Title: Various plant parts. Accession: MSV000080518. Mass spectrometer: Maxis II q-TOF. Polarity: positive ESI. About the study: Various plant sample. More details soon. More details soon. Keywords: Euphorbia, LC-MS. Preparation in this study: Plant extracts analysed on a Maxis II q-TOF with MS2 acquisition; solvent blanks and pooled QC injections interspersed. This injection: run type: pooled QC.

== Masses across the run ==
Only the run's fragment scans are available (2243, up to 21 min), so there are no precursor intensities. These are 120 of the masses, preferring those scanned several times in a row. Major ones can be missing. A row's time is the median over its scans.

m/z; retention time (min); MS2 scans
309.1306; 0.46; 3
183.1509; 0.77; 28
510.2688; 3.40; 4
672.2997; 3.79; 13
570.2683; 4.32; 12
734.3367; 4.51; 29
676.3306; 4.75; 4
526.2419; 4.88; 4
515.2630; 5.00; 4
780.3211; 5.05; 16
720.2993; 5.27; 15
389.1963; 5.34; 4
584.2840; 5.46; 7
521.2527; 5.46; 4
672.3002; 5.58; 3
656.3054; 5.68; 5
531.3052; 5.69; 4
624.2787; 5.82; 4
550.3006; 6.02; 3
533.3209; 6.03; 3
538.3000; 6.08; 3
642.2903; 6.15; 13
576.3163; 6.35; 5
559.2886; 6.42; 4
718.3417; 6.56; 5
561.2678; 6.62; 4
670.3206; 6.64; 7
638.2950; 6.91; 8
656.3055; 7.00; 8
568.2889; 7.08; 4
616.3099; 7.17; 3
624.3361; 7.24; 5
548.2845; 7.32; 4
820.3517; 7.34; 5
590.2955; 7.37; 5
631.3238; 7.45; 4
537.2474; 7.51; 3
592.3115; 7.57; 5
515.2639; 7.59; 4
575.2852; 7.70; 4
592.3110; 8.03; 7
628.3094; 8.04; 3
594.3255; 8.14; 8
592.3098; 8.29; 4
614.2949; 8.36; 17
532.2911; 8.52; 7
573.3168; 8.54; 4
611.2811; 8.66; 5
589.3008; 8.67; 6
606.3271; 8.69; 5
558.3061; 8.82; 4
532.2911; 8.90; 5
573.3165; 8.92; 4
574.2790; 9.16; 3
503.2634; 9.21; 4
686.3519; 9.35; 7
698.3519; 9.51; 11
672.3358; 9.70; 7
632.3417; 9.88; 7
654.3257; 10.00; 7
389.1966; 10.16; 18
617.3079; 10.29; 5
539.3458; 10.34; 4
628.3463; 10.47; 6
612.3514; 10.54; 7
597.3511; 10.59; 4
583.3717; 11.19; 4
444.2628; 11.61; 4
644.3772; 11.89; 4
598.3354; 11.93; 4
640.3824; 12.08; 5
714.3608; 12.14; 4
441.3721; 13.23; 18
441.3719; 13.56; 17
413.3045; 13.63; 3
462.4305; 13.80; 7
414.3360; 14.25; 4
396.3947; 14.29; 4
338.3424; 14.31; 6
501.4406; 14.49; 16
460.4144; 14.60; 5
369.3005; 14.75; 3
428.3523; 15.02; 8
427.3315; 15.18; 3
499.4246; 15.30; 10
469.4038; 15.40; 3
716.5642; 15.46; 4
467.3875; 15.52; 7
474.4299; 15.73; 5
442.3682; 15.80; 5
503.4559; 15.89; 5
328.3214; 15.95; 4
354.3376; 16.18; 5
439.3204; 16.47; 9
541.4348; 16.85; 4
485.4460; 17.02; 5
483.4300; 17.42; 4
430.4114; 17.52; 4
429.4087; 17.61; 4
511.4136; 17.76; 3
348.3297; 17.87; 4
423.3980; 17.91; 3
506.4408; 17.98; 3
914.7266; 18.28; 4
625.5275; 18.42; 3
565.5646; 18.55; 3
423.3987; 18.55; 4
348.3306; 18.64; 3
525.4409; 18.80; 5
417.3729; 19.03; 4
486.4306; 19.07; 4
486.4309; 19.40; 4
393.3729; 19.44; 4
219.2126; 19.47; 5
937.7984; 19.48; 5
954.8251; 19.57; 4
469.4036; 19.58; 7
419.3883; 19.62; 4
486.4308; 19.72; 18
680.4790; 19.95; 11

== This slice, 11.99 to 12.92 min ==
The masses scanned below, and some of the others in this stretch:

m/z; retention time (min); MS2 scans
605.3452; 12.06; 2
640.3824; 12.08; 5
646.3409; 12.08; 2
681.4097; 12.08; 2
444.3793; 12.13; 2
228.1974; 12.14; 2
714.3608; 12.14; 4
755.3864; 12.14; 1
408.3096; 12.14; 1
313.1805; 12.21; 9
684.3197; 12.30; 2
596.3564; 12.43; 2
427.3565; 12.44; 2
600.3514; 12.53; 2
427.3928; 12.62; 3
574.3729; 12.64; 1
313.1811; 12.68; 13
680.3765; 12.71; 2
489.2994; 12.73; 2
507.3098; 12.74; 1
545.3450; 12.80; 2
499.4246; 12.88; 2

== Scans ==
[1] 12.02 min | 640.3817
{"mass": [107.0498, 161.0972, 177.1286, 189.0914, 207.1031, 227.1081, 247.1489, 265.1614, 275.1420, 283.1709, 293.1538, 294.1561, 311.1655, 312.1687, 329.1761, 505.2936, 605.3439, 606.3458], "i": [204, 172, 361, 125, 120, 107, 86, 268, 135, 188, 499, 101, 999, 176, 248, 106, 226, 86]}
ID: Ion C37H54NO8+, likely [M+NH4]+ of C37H50O8; structure open. (p = 0.99). Likely class: Prenol lipids.
Peak assignments: 605.3439 = C37H49O7+ (H2O + NH3 lost); 505.2936 = C32H41O5+; 329.1761 = C20H25O4+; 311.1655 = C20H23O3+; 293.1538 = C20H21O2+; 283.1709 = C19H23O2+; 275.1420 = C20H19O+; 265.1614 = C12H25O6+; 247.1489 = C19H19+; 227.1081 = C15H15O2+; 207.1031 = C12H15O3+; 189.0914 = C12H13O2+; 177.1286 = C12H17O+; 161.0972 = C11H13O+; 107.0498 = C7H7O+

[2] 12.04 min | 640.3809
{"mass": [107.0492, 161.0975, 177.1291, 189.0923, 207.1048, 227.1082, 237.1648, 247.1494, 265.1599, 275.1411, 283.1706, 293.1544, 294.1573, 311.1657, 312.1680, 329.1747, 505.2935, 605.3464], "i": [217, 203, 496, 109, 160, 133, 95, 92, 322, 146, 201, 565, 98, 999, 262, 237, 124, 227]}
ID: Ion C37H54NO8+, likely [M+NH4]+ of C37H50O8; structure open. (p = 0.99). Likely class: Prenol lipids.
Peak assignments: 605.3464 = C37H49O7+ (H2O + NH3 lost); 505.2935 = C32H41O5+; 329.1747 = C20H25O4+; 293.1544 = C20H21O2+; 283.1706 = C19H23O2+; 275.1411 = C20H19O+; 265.1599 = C19H21O+; 247.1494 = C19H19+; 237.1648 = C18H21+; 227.1082 = C15H15O2+; 189.0923 = C12H13O2+; 177.1291 = C12H17O+; 161.0975 = C11H13O+; 107.0492 = C7H7O+

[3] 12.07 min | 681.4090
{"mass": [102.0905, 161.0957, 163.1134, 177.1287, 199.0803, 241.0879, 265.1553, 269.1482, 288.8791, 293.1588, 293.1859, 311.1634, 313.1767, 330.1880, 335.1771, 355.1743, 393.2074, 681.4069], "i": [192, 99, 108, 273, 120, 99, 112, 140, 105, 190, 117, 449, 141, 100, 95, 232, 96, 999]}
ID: The ion is C39H57N2O8+. This ion alone may not settle the call. (p = 0.91).
Peak assignments: 681.4069 = C39H57N2O8+ (precursor); 393.2074 = C25H29O4+; 355.1743 = C18H27O7+; 311.1634 = C20H23O3+; 293.1588 = C13H25O7+; 269.1482 = C13H21N2O4+; 199.0803 = C6H15O7+; 177.1287 = C12H17O+; 161.0957 = C11H13O+; 102.0905 = C5H12NO+

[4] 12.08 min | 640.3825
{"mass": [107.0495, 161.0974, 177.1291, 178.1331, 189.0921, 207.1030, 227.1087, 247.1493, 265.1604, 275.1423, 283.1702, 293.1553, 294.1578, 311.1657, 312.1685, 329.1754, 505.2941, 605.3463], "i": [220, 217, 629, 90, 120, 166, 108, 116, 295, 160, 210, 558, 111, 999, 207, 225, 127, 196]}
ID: Ion C37H54NO8+, likely [M+NH4]+ of C37H50O8; structure open. (p = 0.99). Likely class: Prenol lipids.
Peak assignments: 605.3463 = C37H49O7+ (H2O + NH3 lost); 505.2941 = C32H41O5+; 329.1754 = C20H25O4+; 293.1553 = C20H21O2+; 283.1702 = C19H23O2+; 275.1423 = C20H19O+; 265.1604 = C19H21O+; 247.1493 = C19H19+; 227.1087 = C15H15O2+; 207.1030 = C12H15O3+; 189.0921 = C12H13O2+; 177.1291 = C12H17O+; 161.0974 = C11H13O+; 107.0495 = C7H7O+

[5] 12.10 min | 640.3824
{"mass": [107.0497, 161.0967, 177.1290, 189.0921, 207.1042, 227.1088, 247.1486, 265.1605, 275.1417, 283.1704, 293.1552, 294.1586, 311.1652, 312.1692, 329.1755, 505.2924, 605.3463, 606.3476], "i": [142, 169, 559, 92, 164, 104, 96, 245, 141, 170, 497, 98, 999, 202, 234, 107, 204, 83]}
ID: Ion C37H54NO8+, likely [M+NH4]+ of C37H50O8; structure open. (p = 0.99). Likely class: Prenol lipids.
Peak assignments: 605.3463 = C37H49O7+ (H2O + NH3 lost); 505.2924 = C32H41O5+; 329.1755 = C20H25O4+; 311.1652 = C20H23O3+; 293.1552 = C20H21O2+; 283.1704 = C19H23O2+; 275.1417 = C20H19O+; 265.1605 = C19H21O+; 247.1486 = C19H19+; 227.1088 = C15H15O2+; 189.0921 = C12H13O2+; 177.1290 = C12H17O+; 161.0967 = C11H13O+; 107.0497 = C7H7O+

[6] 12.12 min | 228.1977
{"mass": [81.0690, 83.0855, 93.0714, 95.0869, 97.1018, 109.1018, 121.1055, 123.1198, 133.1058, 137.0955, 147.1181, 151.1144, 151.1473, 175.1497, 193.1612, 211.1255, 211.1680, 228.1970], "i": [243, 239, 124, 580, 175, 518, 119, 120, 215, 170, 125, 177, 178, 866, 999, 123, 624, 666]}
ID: Mass differences fit H2O + NH3 to 193.1612. Low-mass fragments fit 109.1018 C8H13+, 97.1018 C7H13+, 95.0869 C7H11+, 83.0855 C6H11+. No formula scored well. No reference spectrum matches.

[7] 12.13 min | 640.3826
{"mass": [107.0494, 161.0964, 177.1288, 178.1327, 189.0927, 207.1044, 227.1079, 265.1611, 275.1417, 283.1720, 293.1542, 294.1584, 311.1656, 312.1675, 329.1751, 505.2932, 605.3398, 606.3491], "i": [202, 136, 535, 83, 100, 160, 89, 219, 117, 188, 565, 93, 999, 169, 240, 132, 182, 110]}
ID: Ion C37H54NO8+, likely [M+NH4]+ of C37H50O8; structure open. (p = 0.98). Likely class: Prenol lipids.
Peak assignments: 605.3398 = C37H49O7+ (H2O + NH3 lost); 505.2932 = C32H41O5+; 329.1751 = C20H25O4+; 311.1656 = C20H23O3+; 293.1542 = C20H21O2+; 275.1417 = C20H19O+; 227.1079 = C15H15O2+; 189.0927 = C12H13O2+; 177.1288 = C12H17O+; 161.0964 = C11H13O+; 107.0494 = C7H7O+

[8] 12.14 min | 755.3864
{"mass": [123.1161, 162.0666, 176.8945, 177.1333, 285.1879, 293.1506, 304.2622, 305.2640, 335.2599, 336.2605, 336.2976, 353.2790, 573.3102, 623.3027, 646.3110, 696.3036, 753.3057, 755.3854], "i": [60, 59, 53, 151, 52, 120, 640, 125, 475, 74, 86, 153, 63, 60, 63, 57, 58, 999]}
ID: Ion formula probably C44H55N2O9+. This ion alone may not settle the call. (p = 0.66).
Peak assignments: 755.3854 = C44H55N2O9+ (precursor); 646.3110 = C41H44NO6+; 623.3027 = C39H43O7+; 304.2622 = C20H34NO+; 123.1161 = C9H15+

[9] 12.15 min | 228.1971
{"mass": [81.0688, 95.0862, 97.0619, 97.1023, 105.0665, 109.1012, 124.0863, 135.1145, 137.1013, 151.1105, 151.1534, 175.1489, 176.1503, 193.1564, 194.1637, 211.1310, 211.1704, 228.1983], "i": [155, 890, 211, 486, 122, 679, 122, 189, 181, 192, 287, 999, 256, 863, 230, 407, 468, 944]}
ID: The ion is C13H26NO2+. (p = 0.95).
Peak assignments: 211.1704 = C13H23O2+ (NH3 lost); 193.1564 = C13H21O+ (H2O + NH3 lost); 175.1489 = C13H19+ (2 H2O + NH3 lost); 151.1105 = C10H15O+; 109.1012 = C8H13+; 97.1023 = C7H13+; 95.0862 = C7H11+; 81.0688 = C6H9+

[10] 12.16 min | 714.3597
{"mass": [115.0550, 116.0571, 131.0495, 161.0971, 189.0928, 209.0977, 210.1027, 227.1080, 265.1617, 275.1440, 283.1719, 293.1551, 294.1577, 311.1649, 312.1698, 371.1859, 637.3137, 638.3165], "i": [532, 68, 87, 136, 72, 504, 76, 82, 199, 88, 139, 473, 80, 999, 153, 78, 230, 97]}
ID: Ion C42H52NO9+, likely [M+NH4]+ of C42H48O9; structure open. (p = 0.84).
Peak assignments: 637.3137 = C40H45O7+ (C2H7NO2 lost); 371.1859 = C22H27O5+; 311.1649 = C20H23O3+; 293.1551 = C20H21O2+; 275.1440 = C20H19O+; 265.1617 = C12H25O6+; 227.1080 = C15H15O2+; 209.0977 = C15H13O+; 189.0928 = C12H13O2+; 161.0971 = C11H13O+; 131.0495 = C9H7O+; 115.0550 = C9H7+

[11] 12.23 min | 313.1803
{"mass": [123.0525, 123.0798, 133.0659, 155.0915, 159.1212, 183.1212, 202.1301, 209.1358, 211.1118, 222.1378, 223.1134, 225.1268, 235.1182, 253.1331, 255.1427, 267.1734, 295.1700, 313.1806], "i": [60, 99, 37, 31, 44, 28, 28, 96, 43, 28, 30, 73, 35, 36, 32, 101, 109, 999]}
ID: The ion is C20H25O3+. (p = 0.96).
Peak assignments: 313.1806 = C20H25O3+ (precursor); 295.1700 = C20H23O2+ (H2O lost); 267.1734 = C19H23O+ (CH2O2 lost); 225.1268 = C16H17O+ (C4H8O2 lost); 223.1134 = C16H15O+ (C4H10O2 lost); 211.1118 = C15H15O+; 133.0659 = C9H9O+; 123.0798 = C8H11O+

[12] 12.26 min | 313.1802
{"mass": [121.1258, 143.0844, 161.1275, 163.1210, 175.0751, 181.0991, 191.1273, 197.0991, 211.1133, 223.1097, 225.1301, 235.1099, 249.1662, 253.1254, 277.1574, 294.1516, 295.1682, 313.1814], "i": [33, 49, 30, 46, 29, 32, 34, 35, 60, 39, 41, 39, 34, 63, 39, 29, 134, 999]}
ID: The ion is C20H25O3+. (p = 0.94).
Peak assignments: 313.1814 = C20H25O3+ (precursor); 295.1682 = C20H23O2+ (H2O lost); 277.1574 = C20H21O+ (2 H2O lost); 249.1662 = C19H21+ (CH2O2 + H2O lost); 235.1099 = C17H15O+; 223.1097 = C16H15O+ (C4H10O2 lost); 211.1133 = C15H15O+; 181.0991 = C14H13+; 175.0751 = C11H11O2+; 143.0844 = C11H11+

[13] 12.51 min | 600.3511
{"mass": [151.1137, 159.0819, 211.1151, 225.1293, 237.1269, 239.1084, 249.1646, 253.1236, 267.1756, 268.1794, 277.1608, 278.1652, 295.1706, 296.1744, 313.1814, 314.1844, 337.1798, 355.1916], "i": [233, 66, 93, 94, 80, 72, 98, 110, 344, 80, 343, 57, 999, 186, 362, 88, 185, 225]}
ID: Ion C34H50NO8+, likely [M+NH4]+ of C34H46O8; structure open. (p = 0.99). Likely class: Prenol lipids.
Peak assignments: 355.1916 = C22H27O4+; 337.1798 = C22H25O3+; 295.1706 = C20H23O2+; 267.1756 = C19H23O+; 253.1236 = C17H17O2+; 249.1646 = C19H21+; 239.1084 = C16H15O2+; 237.1269 = C17H17O+; 225.1293 = C16H17O+; 211.1151 = C8H19O6+; 159.0819 = C11H11O+

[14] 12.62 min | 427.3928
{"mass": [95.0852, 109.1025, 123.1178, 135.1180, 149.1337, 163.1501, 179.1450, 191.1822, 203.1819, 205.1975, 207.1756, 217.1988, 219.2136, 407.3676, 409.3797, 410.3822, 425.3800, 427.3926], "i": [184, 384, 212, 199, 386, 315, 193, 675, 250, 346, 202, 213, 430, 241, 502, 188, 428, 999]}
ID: The ion is C30H51O+. This scan alone may not settle the call.

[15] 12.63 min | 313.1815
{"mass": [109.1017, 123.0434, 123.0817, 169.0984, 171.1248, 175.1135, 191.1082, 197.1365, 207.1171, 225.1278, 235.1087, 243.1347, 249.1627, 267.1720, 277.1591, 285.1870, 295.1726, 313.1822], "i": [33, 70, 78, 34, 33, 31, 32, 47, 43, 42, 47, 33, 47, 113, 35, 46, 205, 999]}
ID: Ion formula probably C20H25O3+. (p = 0.79).
Peak assignments: 313.1822 = C20H25O3+ (precursor); 285.1870 = C19H25O2+ (CO lost); 277.1591 = C20H21O+ (2 H2O lost); 267.1720 = C19H23O+ (CH2O2 lost); 249.1627 = C19H21+ (CH2O2 + H2O lost); 243.1347 = C16H19O2+ (C4H6O lost); 235.1087 = C17H15O+; 225.1278 = C16H17O+ (C4H8O2 lost); 207.1171 = C16H15+; 191.1082 = C12H15O2+; 175.1135 = C12H15O+; 123.0817 = C8H11O+; 123.0434 = C7H7O2+; 109.1017 = C8H13+

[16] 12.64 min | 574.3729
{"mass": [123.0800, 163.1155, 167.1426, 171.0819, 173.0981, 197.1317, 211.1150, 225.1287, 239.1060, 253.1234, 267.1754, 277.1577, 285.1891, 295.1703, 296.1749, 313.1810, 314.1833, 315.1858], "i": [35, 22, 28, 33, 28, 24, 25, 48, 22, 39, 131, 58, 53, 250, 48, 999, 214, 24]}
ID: Ion C33H52NO7+, likely [M+NH4]+ of C33H48O7; structure open. (p = 0.93).
Peak assignments: 313.1810 = C20H25O3+; 295.1703 = C20H23O2+; 277.1577 = C20H21O+; 267.1754 = C19H23O+; 225.1287 = C16H17O+

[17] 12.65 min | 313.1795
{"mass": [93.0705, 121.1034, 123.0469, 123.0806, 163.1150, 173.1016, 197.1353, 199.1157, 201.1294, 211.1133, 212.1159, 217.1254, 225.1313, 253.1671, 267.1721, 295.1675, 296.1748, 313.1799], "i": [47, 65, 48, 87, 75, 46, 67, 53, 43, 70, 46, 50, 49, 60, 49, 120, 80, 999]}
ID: The ion is C20H25O3+.

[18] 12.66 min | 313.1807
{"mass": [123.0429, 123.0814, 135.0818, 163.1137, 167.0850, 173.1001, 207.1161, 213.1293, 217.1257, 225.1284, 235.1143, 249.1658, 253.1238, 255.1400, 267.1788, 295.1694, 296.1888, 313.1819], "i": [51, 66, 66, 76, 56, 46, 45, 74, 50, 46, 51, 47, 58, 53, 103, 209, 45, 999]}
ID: Ion formula probably C20H25O3+. (p = 0.86).
Peak assignments: 313.1819 = C20H25O3+ (precursor); 295.1694 = C20H23O2+ (H2O lost); 255.1400 = C17H19O2+ (C3H6O lost); 253.1238 = C17H17O2+ (C3H8O lost); 249.1658 = C19H21+ (CH2O2 + H2O lost); 225.1284 = C16H17O+ (C4H8O2 lost); 213.1293 = C15H17O+; 207.1161 = C16H15+; 167.0850 = C13H11+; 135.0818 = C9H11O+; 123.0814 = C8H11O+; 123.0429 = C7H7O2+

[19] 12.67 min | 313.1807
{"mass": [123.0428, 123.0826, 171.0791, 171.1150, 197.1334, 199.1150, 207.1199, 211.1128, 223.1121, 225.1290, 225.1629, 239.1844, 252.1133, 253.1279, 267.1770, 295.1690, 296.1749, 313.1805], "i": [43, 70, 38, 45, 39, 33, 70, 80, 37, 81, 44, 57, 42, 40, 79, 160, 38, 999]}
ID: Ion formula probably C20H25O3+. This scan alone may not settle the call. (p = 0.86).
Peak assignments: 313.1805 = C20H25O3+ (precursor); 295.1690 = C20H23O2+ (H2O lost); 267.1770 = C19H23O+ (CH2O2 lost); 225.1629 = C17H21+ (C3H4O3 lost); 225.1290 = C16H17O+ (C4H8O2 lost); 223.1121 = C16H15O+ (C4H10O2 lost); 211.1128 = C15H15O+; 197.1334 = C15H17+; 171.1150 = C13H15+; 171.0791 = C12H11O+; 123.0428 = C7H7O2+

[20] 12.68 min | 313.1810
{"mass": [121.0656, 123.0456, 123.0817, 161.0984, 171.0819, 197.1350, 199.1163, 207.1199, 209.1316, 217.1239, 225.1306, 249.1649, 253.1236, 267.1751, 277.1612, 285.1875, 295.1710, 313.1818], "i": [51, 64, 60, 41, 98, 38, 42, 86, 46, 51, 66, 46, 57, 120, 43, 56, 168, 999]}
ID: Ion formula probably C20H25O3+. (p = 0.88).
Peak assignments: 313.1818 = C20H25O3+ (precursor); 295.1710 = C20H23O2+ (H2O lost); 285.1875 = C19H25O2+ (CO lost); 277.1612 = C20H21O+ (2 H2O lost); 267.1751 = C19H23O+ (CH2O2 lost); 253.1236 = C17H17O2+ (C3H8O lost); 249.1649 = C19H21+ (CH2O2 + H2O lost); 217.1239 = C14H17O2+ (C6H8O lost); 209.1316 = C16H17+; 171.0819 = C12H11O+; 123.0817 = C8H11O+; 123.0456 = C7H7O2+; 121.0656 = C8H9O+

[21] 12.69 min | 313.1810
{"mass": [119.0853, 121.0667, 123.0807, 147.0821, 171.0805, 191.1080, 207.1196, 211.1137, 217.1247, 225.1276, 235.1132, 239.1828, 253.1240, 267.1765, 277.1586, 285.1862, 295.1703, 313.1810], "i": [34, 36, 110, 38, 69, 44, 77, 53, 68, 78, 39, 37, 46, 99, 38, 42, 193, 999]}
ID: Ion formula probably C20H25O3+. (p = 0.76).
Peak assignments: 313.1810 = C20H25O3+ (precursor); 295.1703 = C20H23O2+ (H2O lost); 285.1862 = C19H25O2+ (CO lost); 277.1586 = C20H21O+ (2 H2O lost); 267.1765 = C19H23O+ (CH2O2 lost); 253.1240 = C17H17O2+ (C3H8O lost); 235.1132 = C17H15O+; 225.1276 = C16H17O+ (C4H8O2 lost); 211.1137 = C15H15O+; 191.1080 = C12H15O2+; 171.0805 = C12H11O+; 123.0807 = C8H11O+; 119.0853 = C9H11+

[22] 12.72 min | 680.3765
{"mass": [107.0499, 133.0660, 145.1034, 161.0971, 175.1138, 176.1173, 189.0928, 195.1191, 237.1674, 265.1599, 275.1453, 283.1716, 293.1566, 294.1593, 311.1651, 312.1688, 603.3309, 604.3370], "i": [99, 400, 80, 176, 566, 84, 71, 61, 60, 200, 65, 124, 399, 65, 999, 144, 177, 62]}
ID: Ion C39H54NO9+, likely [M+NH4]+ of C39H50O9; structure open. (p = 0.96). Likely class: Prenol lipids.
Peak assignments: 603.3309 = C37H47O7+ (C2H7NO2 lost); 311.1651 = C20H23O3+; 293.1566 = C13H25O7+; 265.1599 = C19H21O+; 237.1674 = C11H25O5+; 189.0928 = C12H13O2+; 161.0971 = C11H13O+; 133.0660 = C9H9O+; 107.0499 = C7H7O+

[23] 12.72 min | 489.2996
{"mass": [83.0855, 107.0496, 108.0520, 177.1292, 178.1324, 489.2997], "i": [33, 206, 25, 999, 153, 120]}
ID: Ion formula probably C32H41O4+. This ion alone may not settle the call. (p = 0.87).
Peak assignments: 489.2997 = C32H41O4+ (precursor); 177.1292 = C12H17O+; 107.0496 = C7H7O+

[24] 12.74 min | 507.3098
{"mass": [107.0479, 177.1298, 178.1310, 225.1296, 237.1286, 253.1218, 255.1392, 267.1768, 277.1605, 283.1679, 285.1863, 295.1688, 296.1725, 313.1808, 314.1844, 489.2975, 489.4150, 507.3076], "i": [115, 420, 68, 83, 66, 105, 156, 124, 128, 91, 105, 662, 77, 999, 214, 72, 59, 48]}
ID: The ion is C32H43O5+. (p = 0.91).
Peak assignments: 507.3076 = C32H43O5+ (precursor); 489.2975 = C32H41O4+ (H2O lost); 313.1808 = C20H25O3+; 295.1688 = C20H23O2+; 285.1863 = C19H25O2+; 283.1679 = C19H23O2+; 277.1605 = C20H21O+; 267.1768 = C19H23O+; 255.1392 = C17H19O2+; 253.1218 = C17H17O2+; 237.1286 = C17H17O+; 107.0479 = C7H7O+

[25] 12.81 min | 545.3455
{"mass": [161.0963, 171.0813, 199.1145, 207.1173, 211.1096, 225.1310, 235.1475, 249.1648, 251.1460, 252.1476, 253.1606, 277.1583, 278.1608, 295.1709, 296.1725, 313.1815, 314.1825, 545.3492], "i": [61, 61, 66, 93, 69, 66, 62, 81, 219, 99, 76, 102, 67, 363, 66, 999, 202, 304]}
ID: Ion formula probably C32H49O7+. (p = 0.65).
Peak assignments: 545.3492 = C32H49O7+ (precursor); 313.1815 = C20H25O3+; 295.1709 = C20H23O2+; 277.1583 = C20H21O+; 253.1606 = C18H21O+; 251.1460 = C11H23O6+; 249.1648 = C19H21+; 235.1475 = C18H19+; 225.1310 = C9H21O6+; 211.1096 = C15H15O+; 207.1173 = C16H15+; 171.0813 = C12H11O+; 161.0963 = C11H13O+

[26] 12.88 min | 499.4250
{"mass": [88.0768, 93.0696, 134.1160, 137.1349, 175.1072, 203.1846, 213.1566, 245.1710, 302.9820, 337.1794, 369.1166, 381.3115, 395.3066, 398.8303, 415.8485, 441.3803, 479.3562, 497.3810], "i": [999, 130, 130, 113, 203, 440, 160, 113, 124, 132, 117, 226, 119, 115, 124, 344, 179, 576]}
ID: Ion formula probably C32H55N2O2+. This ion alone may not settle the call.

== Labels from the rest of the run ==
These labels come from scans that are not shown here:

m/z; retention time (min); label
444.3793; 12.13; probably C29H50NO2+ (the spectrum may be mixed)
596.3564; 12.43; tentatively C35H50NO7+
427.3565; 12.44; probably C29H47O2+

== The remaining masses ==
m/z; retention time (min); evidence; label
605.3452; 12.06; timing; probably [M+H-H2O]+ of the molecule that gives 640.3824 (C37H50O8)
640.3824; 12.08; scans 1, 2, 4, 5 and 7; probably C37H50O8 [M+NH4]+
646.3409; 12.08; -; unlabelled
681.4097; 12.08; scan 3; probably C39H57N2O8+
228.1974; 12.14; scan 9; C13H26NO2+
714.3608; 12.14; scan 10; probably C42H48O9 [M+NH4]+
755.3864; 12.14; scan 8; tentatively C44H55N2O9+
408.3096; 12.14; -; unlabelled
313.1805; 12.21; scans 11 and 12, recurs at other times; C20H25O3+ (perhaps background, or a peak's tail)
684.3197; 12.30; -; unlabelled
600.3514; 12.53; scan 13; probably C34H46O8 [M+NH4]+
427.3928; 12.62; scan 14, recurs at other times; probably C30H51O+ (perhaps background, or a peak's tail)
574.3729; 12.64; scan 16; probably C33H48O7 [M+NH4]+
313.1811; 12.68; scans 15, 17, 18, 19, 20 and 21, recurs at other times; tentatively C20H25O3+ (perhaps background, or a peak's tail)
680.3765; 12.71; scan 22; probably C39H50O9 [M+NH4]+
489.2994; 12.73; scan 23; tentatively C32H41O4+
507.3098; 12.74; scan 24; C32H43O5+
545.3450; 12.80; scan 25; tentatively C32H49O7+
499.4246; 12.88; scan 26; tentatively C32H55N2O2+

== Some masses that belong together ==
- At 12.08 min, 2 masses probably come from one molecule, C37H50O8: 640.3824 [M+NH4]+ and 605.3452 [M+H-H2O]+.